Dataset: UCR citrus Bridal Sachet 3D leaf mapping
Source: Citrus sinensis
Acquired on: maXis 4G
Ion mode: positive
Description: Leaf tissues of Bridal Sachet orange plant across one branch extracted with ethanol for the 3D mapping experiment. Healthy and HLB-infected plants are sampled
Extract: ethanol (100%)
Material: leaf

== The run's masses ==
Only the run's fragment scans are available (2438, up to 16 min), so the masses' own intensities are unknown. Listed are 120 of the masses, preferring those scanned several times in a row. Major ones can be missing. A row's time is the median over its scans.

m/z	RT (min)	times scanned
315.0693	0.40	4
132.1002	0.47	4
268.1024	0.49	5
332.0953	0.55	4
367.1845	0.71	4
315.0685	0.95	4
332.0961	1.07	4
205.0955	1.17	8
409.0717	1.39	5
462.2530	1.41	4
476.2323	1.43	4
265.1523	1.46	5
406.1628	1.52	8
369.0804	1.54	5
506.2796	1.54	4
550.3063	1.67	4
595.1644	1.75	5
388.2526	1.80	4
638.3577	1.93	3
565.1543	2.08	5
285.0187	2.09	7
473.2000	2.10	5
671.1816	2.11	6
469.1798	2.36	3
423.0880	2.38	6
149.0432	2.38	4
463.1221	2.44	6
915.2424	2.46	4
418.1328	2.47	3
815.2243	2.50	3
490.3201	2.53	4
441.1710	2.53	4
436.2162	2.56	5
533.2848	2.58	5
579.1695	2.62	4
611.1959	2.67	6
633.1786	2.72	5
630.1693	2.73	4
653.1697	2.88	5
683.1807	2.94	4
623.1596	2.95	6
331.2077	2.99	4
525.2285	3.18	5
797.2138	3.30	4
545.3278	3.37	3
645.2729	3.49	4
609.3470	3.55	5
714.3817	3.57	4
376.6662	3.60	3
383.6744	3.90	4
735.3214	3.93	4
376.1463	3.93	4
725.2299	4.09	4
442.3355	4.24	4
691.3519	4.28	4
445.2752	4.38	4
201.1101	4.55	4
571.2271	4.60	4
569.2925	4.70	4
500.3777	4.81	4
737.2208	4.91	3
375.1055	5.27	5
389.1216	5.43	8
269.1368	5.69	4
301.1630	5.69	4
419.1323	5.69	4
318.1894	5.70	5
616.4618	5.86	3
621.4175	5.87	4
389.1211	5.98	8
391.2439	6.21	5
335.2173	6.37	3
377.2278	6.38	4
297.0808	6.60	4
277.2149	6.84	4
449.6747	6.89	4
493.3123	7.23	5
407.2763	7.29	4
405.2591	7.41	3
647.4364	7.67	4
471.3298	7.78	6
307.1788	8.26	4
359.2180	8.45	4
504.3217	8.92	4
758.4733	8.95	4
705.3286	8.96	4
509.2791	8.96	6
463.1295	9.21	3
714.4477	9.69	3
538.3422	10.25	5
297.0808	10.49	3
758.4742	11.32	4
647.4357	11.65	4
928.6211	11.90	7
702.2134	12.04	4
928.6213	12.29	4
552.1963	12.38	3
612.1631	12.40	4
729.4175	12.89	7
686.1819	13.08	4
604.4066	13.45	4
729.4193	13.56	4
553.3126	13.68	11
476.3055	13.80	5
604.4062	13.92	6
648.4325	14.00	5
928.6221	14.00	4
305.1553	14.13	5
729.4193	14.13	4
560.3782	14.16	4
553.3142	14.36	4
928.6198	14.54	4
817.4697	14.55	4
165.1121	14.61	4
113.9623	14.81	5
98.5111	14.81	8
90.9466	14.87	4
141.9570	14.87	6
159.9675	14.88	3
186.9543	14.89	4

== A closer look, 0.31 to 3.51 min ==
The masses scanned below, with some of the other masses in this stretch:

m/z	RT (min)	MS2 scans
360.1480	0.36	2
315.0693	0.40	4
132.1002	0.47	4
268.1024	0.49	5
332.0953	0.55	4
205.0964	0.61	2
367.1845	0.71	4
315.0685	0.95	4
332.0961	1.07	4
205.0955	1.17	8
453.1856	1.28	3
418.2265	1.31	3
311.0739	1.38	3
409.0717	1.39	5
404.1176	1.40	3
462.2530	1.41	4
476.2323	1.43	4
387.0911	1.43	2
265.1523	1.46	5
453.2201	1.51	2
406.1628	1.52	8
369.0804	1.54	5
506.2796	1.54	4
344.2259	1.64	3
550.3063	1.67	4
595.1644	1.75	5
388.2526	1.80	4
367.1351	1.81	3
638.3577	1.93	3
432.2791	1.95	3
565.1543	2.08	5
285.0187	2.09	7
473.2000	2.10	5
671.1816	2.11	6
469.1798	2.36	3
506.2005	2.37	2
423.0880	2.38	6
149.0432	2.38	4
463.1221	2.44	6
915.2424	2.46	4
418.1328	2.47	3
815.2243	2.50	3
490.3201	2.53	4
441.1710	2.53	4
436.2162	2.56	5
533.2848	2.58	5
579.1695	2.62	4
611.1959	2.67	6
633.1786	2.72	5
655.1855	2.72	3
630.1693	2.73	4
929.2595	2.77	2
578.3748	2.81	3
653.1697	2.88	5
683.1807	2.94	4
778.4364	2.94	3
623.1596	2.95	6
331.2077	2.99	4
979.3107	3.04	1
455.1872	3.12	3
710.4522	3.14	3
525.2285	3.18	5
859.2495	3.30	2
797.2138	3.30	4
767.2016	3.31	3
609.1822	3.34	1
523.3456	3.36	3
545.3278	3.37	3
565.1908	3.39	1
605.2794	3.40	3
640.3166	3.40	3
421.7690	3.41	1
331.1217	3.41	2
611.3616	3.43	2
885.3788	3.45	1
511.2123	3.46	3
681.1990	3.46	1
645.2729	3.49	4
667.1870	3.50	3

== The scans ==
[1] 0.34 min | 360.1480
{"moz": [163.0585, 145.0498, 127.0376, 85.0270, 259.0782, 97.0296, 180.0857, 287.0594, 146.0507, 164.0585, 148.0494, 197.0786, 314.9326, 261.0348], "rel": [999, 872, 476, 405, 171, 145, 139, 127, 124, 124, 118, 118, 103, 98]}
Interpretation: Ion formula C12H26NO11+; adduct and structure open. Confidence 0.99.
Assigned peaks: 85.0270 C4H5O2+; 127.0376 C6H7O3+; 163.0585 C6H11O5+; 180.0857 C6H14NO5+; 197.0786 C10H13O4+; 259.0782 C11H15O7+; 287.0594 C8H15O11+ (C4H11N lost)

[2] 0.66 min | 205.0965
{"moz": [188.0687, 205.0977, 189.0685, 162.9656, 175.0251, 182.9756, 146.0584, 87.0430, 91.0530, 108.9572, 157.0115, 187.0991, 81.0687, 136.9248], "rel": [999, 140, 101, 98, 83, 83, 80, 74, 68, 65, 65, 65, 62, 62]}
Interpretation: Likely formula C11H12N2O2 ([M+H]+, ion C11H13N2O2+). Confidence 0.94.
Assigned peaks: 81.0687 C6H9+; 87.0430 C4H7O2+; 91.0530 C7H7+; 146.0584 C9H8NO+ (C2H5NO lost); 188.0687 C11H10NO2+ (NH3 lost); 205.0977 C11H13N2O2+ (precursor)

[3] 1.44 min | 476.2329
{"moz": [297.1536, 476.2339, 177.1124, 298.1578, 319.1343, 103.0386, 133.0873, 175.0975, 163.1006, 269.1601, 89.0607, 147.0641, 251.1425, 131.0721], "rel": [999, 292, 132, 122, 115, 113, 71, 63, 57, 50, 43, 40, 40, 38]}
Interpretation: Ion formula probably C18H38NO13+. Confidence 0.71.
Structure candidates for C18H34O13 [M+NH4]+, most likely first: 0.12 O=C(O)COCCOCCOCCOCCOCCOC1OC(CO)C(O)C(O)C1O (in silico); 0.88 other
Assigned peaks: 103.0386 C4H7O3+; 147.0641 C6H11O4+; 177.1124 C11H15NO+•; 297.1536 C12H25O8+; 476.2339 C18H38NO13+ (precursor)

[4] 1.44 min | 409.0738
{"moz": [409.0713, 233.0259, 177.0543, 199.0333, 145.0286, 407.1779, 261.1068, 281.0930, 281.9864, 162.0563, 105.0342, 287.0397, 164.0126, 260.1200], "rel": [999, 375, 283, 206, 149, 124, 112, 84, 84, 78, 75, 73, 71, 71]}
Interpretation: Ion formula probably C16H18NaO11+.

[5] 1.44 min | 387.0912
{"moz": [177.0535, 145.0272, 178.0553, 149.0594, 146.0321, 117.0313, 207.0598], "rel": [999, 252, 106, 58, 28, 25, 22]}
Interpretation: Tentatively O-Feruloylgalactaric acid, COc1cc(C=CC(=O)OC(C(=O)O)C(O)C(O)C(O)C(=O)O)ccc1O (C16H18O11, [M+H]+). Confidence 0.50.
Structure candidates for C16H18O11 [M+H]+, most likely first: 0.50 O-Feruloylgalactaric acid, COc1cc(C=CC(=O)OC(C(=O)O)C(O)C(O)C(O)C(=O)O)ccc1O; 0.50 other
Assigned peaks: 145.0272 C9H5O2+; 149.0594 C9H9O2+; 177.0535 C10H9O3+

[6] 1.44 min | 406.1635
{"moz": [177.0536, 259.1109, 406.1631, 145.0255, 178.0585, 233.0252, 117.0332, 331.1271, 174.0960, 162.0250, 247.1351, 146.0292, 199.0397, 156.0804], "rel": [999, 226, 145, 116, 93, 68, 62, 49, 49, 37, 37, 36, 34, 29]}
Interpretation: Ion formula C24H24NO5+; adduct and structure open. This scan alone may not settle the call. Confidence 0.91.
Assigned peaks: 117.0332 C8H5O+; 177.0536 C10H9O3+; 259.1109 C19H15O+; 406.1631 C24H24NO5+ (precursor)

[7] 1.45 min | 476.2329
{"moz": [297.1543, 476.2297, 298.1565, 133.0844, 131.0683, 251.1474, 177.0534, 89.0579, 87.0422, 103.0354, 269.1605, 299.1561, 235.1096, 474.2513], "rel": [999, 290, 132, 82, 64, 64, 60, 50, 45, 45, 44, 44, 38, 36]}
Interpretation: Ion formula probably C18H38NO13+. Confidence 0.71.
Assigned peaks: 87.0422 C4H7O2+; 89.0579 C4H9O2+; 131.0683 C6H11O3+; 133.0844 C6H13O3+; 177.0534 C10H9O3+; 251.1474 C11H23O6+; 476.2297 C18H38NO13+ (precursor)

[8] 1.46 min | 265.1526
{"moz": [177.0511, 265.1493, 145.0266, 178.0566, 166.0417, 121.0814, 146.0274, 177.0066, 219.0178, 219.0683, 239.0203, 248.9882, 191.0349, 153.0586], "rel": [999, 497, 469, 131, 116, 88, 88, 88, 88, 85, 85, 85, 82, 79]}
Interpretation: Ion formula probably C14H21N2O3+. Much of the strong signal is not assigned to this ion.

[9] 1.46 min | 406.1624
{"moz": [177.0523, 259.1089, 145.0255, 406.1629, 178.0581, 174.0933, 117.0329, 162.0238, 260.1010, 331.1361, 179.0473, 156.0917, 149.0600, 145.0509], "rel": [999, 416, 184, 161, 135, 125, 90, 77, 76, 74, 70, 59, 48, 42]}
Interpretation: Ion formula C24H24NO5+; adduct and structure open. This scan alone may not settle the call. Confidence 0.91.
Assigned peaks: 117.0329 C8H5O+; 177.0523 C10H9O3+; 179.0473 C13H7O+; 259.1089 C19H15O+; 406.1629 C24H24NO5+ (precursor)

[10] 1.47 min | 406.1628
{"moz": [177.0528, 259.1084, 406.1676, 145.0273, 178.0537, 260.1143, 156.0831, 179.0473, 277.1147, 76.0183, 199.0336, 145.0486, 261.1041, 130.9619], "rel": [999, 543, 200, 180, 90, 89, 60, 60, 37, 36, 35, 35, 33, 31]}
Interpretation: Ion formula C24H24NO5+; adduct and structure open. This scan alone may not settle the call. Confidence 0.90.
Assigned peaks: 145.0273 C9H5O2+; 177.0528 C10H9O3+; 179.0473 C13H7O+; 259.1084 C19H15O+

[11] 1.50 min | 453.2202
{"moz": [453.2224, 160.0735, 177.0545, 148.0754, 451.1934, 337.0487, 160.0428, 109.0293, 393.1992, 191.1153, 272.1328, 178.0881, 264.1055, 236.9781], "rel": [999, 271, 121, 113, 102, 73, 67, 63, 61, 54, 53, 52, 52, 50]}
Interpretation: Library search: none. Formula: undetermined. Losses from the precursor: C2H4O2 to 393.1992.

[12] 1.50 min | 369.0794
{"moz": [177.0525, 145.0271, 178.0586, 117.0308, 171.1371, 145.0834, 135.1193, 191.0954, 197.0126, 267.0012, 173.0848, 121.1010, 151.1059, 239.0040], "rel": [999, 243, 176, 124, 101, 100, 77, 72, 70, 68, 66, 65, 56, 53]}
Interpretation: Ion formula probably C16H17O10+. This scan alone may not settle the call. Confidence 0.81.
Assigned peaks: 121.1010 C9H13+; 145.0271 C9H5O2+; 177.0525 C10H9O3+

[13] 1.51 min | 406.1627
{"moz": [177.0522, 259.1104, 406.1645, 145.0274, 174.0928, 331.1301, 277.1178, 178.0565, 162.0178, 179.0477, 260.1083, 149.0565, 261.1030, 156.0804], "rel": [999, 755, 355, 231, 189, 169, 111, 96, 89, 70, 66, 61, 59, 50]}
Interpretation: Ion formula probably C24H24NO5+. This scan alone may not settle the call. Confidence 0.87.
Assigned peaks: 145.0274 C9H5O2+; 156.0804 C11H10N+; 177.0522 C10H9O3+; 179.0477 C13H7O+; 259.1104 C19H15O+; 331.1301 C22H19O3+ (C2H5NO2 lost); 406.1645 C24H24NO5+ (precursor)

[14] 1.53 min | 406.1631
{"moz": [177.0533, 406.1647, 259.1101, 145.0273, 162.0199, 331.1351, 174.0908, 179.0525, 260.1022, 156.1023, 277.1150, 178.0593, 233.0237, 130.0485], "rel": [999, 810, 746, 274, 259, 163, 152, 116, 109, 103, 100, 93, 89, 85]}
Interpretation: Ion formula probably C24H24NO5+. This scan alone may not settle the call. Confidence 0.88.
Assigned peaks: 130.0485 C5H8NO3+; 145.0273 C9H5O2+; 174.0908 C11H12NO+; 177.0533 C10H9O3+; 259.1101 C19H15O+; 260.1022 C15H16O4+•; 406.1647 C24H24NO5+ (precursor)

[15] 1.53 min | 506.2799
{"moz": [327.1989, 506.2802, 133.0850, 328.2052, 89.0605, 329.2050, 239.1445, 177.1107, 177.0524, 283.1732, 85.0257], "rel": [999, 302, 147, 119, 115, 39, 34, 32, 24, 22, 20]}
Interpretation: Likely formula C20H40O13 ([M+NH4]+, ion C20H44NO13+). This scan alone may not settle the call. Confidence 0.87.
Structure candidates for C20H40O13 [M+NH4]+, most likely first: 0.16 OCCOCCOCCOCCOCCOCCOCCOC1OC(CO)C(O)C(O)C1O (in silico); 0.84 other
Assigned peaks: 133.0850 C6H13O3+; 327.1989 C14H31O8+; 506.2802 C20H44NO13+ (precursor)

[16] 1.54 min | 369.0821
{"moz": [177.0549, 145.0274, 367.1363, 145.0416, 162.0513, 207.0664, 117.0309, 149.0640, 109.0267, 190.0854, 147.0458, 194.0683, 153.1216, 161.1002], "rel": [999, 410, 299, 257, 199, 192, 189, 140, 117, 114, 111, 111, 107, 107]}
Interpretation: Ion formula probably C16H17O10+. This scan alone may not settle the call.

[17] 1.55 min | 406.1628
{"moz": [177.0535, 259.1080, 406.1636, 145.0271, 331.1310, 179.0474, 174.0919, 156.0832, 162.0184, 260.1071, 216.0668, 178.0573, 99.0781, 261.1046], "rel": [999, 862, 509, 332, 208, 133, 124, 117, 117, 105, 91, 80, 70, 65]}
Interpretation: Ion formula probably C24H24NO5+. This scan alone may not settle the call. Confidence 0.89.
Assigned peaks: 145.0271 C9H5O2+; 177.0535 C10H9O3+; 179.0474 C13H7O+; 259.1080 C19H15O+; 331.1310 C22H19O3+ (C2H5NO2 lost); 406.1636 C24H24NO5+ (precursor)

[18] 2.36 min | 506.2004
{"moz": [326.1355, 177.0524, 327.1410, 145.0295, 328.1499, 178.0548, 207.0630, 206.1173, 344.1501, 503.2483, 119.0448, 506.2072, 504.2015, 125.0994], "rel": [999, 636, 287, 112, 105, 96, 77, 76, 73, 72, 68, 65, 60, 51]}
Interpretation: Likely formula C25H31NO10 ([M+H]+, ion C25H32NO10+). Confidence 0.94.
Assigned peaks: 177.0524 C10H9O3+; 206.1173 C12H16NO2+; 207.0630 C11H11O4+; 326.1355 C19H20NO4+; 328.1499 C19H22NO4+

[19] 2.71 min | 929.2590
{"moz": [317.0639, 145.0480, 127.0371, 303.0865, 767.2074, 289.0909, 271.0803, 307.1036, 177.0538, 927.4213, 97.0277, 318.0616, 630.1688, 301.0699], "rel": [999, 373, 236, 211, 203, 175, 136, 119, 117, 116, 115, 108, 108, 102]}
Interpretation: Ion formula C40H49O25+; adduct and structure open. This scan alone may not settle the call. Confidence 0.91.
Assigned peaks: 97.0277 C5H5O2+; 127.0371 C6H7O3+; 145.0480 C6H9O4+; 177.0538 C10H9O3+; 271.0803 C12H15O7+; 289.0909 C12H17O8+; 301.0699 C16H13O6+; 317.0639 C16H13O7+

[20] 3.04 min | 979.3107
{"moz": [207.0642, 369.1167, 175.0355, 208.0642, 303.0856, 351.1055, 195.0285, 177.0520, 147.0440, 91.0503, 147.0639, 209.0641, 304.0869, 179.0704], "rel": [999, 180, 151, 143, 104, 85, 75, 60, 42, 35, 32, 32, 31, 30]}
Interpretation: Ion formula C45H55O24+; adduct and structure open. Confidence 0.99.
Assigned peaks: 147.0440 C9H7O2+; 177.0520 C10H9O3+; 195.0285 C9H7O5+; 207.0642 C11H11O4+; 303.0856 C16H15O6+; 351.1055 C17H19O8+; 369.1167 C17H21O9+

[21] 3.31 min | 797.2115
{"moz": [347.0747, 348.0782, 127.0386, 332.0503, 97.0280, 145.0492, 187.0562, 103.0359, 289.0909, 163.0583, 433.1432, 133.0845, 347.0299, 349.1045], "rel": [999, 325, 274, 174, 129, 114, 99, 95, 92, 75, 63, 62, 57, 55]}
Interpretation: Likely formula C35H40O21 ([M+H]+, ion C35H41O21+). Confidence 0.85.
Assigned peaks: 97.0280 C5H5O2+; 127.0386 C6H7O3+; 133.0845 C6H13O3+; 145.0492 C6H9O4+; 163.0583 C6H11O5+; 289.0909 C12H17O8+; 332.0503 C16H12O8+•; 347.0747 C17H15O8+; 349.1045 C21H17O5+

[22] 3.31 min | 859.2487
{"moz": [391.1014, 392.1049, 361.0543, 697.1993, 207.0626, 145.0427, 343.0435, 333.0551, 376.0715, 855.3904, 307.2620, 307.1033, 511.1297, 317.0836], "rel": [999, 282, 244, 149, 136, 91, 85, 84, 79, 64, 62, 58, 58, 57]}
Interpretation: Ion formula probably C37H47O23+. Confidence 0.85.
Structure candidates for C37H46O23 [M+H]+, most likely first: 0.10 COc1cc(-c2oc3c(OC)c(O)c(OC)c(OC)c3c(=O)c2OC2OC(COC(=O)CC(C)(O)CC(=O)OC3OC(CO)C(O)C(O)C3O)C(O)C(O)C2O)ccc1O; 0.90 other
Assigned peaks: 207.0626 C11H11O4+; 307.2620 C20H35O2+; 317.0836 C13H17O9+; 343.0435 C17H11O8+; 361.0543 C17H13O9+; 391.1014 C19H19O9+

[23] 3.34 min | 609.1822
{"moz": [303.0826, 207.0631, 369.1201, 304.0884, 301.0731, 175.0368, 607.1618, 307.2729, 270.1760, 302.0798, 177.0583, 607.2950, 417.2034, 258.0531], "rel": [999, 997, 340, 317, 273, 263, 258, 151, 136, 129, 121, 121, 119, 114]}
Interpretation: Ion formula probably C28H33O15+. Confidence 0.60.
Assigned peaks: 175.0368 C10H7O3+; 207.0631 C11H11O4+; 301.0731 C9H17O11+; 303.0826 C16H15O6+

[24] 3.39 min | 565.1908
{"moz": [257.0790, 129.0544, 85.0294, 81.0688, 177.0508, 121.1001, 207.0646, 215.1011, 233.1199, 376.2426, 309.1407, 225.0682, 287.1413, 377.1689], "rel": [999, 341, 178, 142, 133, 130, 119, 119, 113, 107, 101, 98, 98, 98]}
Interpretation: Likely formula C27H32O13 ([M+H]+, ion C27H33O13+). Confidence 0.74.
Structure candidates for C27H32O13 [M+H]+, most likely first: 0.20 Pinocembrin 7-rhamnosylglucoside, CC1OC(OC2C(Oc3cc(O)c4c(c3)OC(c3ccccc3)CC4=O)OC(CO)C(O)C2O)C(O)C(O)C1O; 0.17 CC1OC(OCC2OC(Oc3cc(O)c4c(c3)OC(c3ccccc3)CC4=O)C(O)C(O)C2O)C(O)C(O)C1O; 0.05 CC1OC(OC2C(Oc3cc(O)c4c(c3)OC(c3ccc(O)cc3)CC4=O)OC(CO)C(O)C2O)CC(O)C1O; 0.03 CC1OC(OC2C(O)C(CO)OC(Oc3cc(O)c4c(c3)OC(c3ccccc3)CC4=O)C2O)C(O)C(O)C1O; 0.55 other
Assigned peaks: 81.0688 C6H9+; 121.1001 C9H13+; 129.0544 C6H9O3+; 207.0646 C11H11O4+; 257.0790 C15H13O4+; 287.1413 C21H19O+; 377.1689 C24H25O4+

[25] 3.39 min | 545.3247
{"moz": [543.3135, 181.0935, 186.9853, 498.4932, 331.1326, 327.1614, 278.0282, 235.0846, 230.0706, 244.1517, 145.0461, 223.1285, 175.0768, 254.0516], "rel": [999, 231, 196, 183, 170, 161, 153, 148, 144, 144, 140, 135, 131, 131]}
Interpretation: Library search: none. Formula: undetermined.

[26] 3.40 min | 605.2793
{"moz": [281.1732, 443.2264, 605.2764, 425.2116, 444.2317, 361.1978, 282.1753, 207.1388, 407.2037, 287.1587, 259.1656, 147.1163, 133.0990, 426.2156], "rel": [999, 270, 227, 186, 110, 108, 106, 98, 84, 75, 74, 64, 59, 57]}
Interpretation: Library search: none. Formula: undetermined. Losses from the precursor: C6H10O5 to 443.2264, C12H20O10 to 281.1732. Low-mass fragments fit 147.1163 C11H15+.

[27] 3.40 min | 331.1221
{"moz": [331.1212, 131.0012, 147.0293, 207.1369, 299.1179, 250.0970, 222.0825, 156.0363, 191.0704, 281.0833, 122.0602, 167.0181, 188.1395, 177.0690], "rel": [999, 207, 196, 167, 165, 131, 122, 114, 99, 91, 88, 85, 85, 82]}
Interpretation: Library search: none. Formula: undetermined. Low-mass fragments fit 122.0602 C7H8NO+.

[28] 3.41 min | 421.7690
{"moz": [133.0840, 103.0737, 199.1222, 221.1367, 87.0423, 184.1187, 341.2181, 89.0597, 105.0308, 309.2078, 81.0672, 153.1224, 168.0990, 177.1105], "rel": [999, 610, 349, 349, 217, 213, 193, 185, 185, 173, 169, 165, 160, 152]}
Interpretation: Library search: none. Formula: undetermined. Low-mass fragments fit 89.0597 C4H9O2+, 87.0423 C4H7O2+. Often a marker: 89.0597 (polyethylene glycol unit); isomers are possible.

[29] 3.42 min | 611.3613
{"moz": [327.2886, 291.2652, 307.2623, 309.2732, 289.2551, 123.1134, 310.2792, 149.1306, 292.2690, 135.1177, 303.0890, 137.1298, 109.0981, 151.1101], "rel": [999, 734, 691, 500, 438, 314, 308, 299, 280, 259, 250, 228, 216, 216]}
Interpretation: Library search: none. Formula: undetermined.

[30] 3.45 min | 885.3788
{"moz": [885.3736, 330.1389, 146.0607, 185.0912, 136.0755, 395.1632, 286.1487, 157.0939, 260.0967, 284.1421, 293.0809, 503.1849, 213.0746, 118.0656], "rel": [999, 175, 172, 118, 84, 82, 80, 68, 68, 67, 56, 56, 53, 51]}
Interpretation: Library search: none. Formula: undetermined. Low-mass fragments fit 136.0755 C8H10NO+. Often a marker: 136.0755 (tyrosine immonium); isomers are possible.

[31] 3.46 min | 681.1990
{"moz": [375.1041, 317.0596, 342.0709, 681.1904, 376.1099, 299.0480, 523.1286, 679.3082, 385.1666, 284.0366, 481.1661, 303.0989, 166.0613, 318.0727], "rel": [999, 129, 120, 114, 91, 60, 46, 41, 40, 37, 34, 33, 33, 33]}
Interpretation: Ion formula probably C31H37O17+. Confidence 0.87.
Assigned peaks: 342.0709 C18H14O7+•; 375.1041 C19H19O8+; 523.1286 C20H27O16+; 681.1904 C31H37O17+ (precursor)

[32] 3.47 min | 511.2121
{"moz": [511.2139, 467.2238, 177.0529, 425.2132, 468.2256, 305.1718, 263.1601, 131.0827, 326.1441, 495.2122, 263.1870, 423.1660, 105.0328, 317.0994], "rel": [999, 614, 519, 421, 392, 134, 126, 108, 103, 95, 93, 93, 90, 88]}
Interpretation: Ion formula probably C23H36NaO11+. This scan alone may not settle the call. Confidence 0.79.
Assigned peaks: 105.0328 C7H5O+; 177.0529 C10H9O3+; 317.0994 C15H18NaO6+; 467.2238 C22H36NaO9+ (CO2 lost); 511.2139 C23H36NaO11+ (precursor)

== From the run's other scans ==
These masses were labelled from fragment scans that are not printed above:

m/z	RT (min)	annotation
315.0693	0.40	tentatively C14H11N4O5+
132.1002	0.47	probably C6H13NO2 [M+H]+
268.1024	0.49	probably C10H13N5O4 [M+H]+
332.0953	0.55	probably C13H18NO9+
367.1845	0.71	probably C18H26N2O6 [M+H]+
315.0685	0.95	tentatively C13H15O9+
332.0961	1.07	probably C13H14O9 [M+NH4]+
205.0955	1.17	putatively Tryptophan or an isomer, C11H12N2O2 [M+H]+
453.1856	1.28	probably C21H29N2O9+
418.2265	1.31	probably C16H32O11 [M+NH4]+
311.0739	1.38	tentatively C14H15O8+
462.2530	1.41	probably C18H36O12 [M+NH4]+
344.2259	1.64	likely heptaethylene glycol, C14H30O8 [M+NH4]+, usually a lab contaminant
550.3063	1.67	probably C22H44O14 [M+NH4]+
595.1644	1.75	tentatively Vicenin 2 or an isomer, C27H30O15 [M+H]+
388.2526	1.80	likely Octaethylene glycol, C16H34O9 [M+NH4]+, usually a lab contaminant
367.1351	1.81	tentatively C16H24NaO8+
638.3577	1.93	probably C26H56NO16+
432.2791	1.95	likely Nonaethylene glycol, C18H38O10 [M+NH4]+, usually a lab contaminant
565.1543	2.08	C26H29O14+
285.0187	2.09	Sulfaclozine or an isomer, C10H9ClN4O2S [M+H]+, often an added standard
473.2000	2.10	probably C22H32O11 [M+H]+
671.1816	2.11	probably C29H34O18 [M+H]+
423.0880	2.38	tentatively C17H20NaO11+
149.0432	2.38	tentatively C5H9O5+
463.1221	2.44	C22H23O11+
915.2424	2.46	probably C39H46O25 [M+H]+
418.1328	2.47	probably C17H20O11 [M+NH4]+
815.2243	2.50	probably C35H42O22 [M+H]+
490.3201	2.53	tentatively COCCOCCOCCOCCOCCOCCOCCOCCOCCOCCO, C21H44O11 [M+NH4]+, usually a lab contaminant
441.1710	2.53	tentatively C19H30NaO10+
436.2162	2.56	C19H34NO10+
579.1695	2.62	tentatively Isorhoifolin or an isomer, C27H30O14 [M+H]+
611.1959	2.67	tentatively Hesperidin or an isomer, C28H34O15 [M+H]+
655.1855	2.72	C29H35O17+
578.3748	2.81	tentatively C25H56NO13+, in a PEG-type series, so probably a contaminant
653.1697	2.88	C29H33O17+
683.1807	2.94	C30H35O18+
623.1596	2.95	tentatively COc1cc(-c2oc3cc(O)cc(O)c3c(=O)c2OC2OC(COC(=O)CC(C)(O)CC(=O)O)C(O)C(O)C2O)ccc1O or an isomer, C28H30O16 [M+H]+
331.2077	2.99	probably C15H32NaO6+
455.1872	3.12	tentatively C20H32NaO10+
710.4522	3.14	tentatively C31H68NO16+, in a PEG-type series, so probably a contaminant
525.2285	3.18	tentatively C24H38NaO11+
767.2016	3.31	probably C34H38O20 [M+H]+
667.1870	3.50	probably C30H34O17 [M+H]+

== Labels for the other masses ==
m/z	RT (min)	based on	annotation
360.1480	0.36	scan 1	C12H26NO11+
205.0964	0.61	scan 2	probably C11H12N2O2 [M+H]+
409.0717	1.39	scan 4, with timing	probably [M+Na]+ of the molecule that gives 387.0911 (tentatively O-Feruloylgalactaric acid)
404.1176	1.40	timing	probably [M+NH4]+ of the molecule that gives 387.0911 (tentatively O-Feruloylgalactaric acid)
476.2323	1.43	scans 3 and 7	tentatively C18H38NO13+
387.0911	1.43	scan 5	tentatively O-Feruloylgalactaric acid, C16H18O11 [M+H]+
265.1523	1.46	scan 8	tentatively C14H21N2O3+ (the spectrum may be mixed)
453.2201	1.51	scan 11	no label
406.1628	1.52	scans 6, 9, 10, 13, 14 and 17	probably C24H24NO5+
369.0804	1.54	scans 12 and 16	tentatively C16H17O10+
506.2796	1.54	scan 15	probably C20H40O13 [M+NH4]+
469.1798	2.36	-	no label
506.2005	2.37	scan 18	probably C25H31NO10 [M+H]+
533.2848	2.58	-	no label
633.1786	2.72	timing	probably [M+Na]+ of the molecule that gives 611.1959 (tentatively Hesperidin or an isomer)
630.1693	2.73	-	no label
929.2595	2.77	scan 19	probably C40H49O25+
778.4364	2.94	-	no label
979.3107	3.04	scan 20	C45H55O24+
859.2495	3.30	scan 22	tentatively C37H47O23+
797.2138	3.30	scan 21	probably C35H40O21 [M+H]+
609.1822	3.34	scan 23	tentatively C28H33O15+
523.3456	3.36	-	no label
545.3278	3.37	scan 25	no label
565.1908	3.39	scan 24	probably C27H32O13 [M+H]+
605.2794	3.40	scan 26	no label
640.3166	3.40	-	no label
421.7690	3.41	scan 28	no label
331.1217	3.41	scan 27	no label
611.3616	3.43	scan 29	no label
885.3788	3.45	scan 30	no label
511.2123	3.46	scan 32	tentatively C23H36NaO11+
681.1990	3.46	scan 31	tentatively C31H37O17+
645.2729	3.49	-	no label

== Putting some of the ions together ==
- At 1.43 min, 3 masses probably come from one molecule, tentatively O-Feruloylgalactaric acid (C16H18O11): 387.0911 [M+H]+, 409.0717 [M+Na]+ and 404.1176 [M+NH4]+.
- At 2.67 min, 2 masses probably come from one molecule, tentatively Hesperidin or an isomer (C28H34O15): 611.1959 [M+H]+ and 633.1786 [M+Na]+.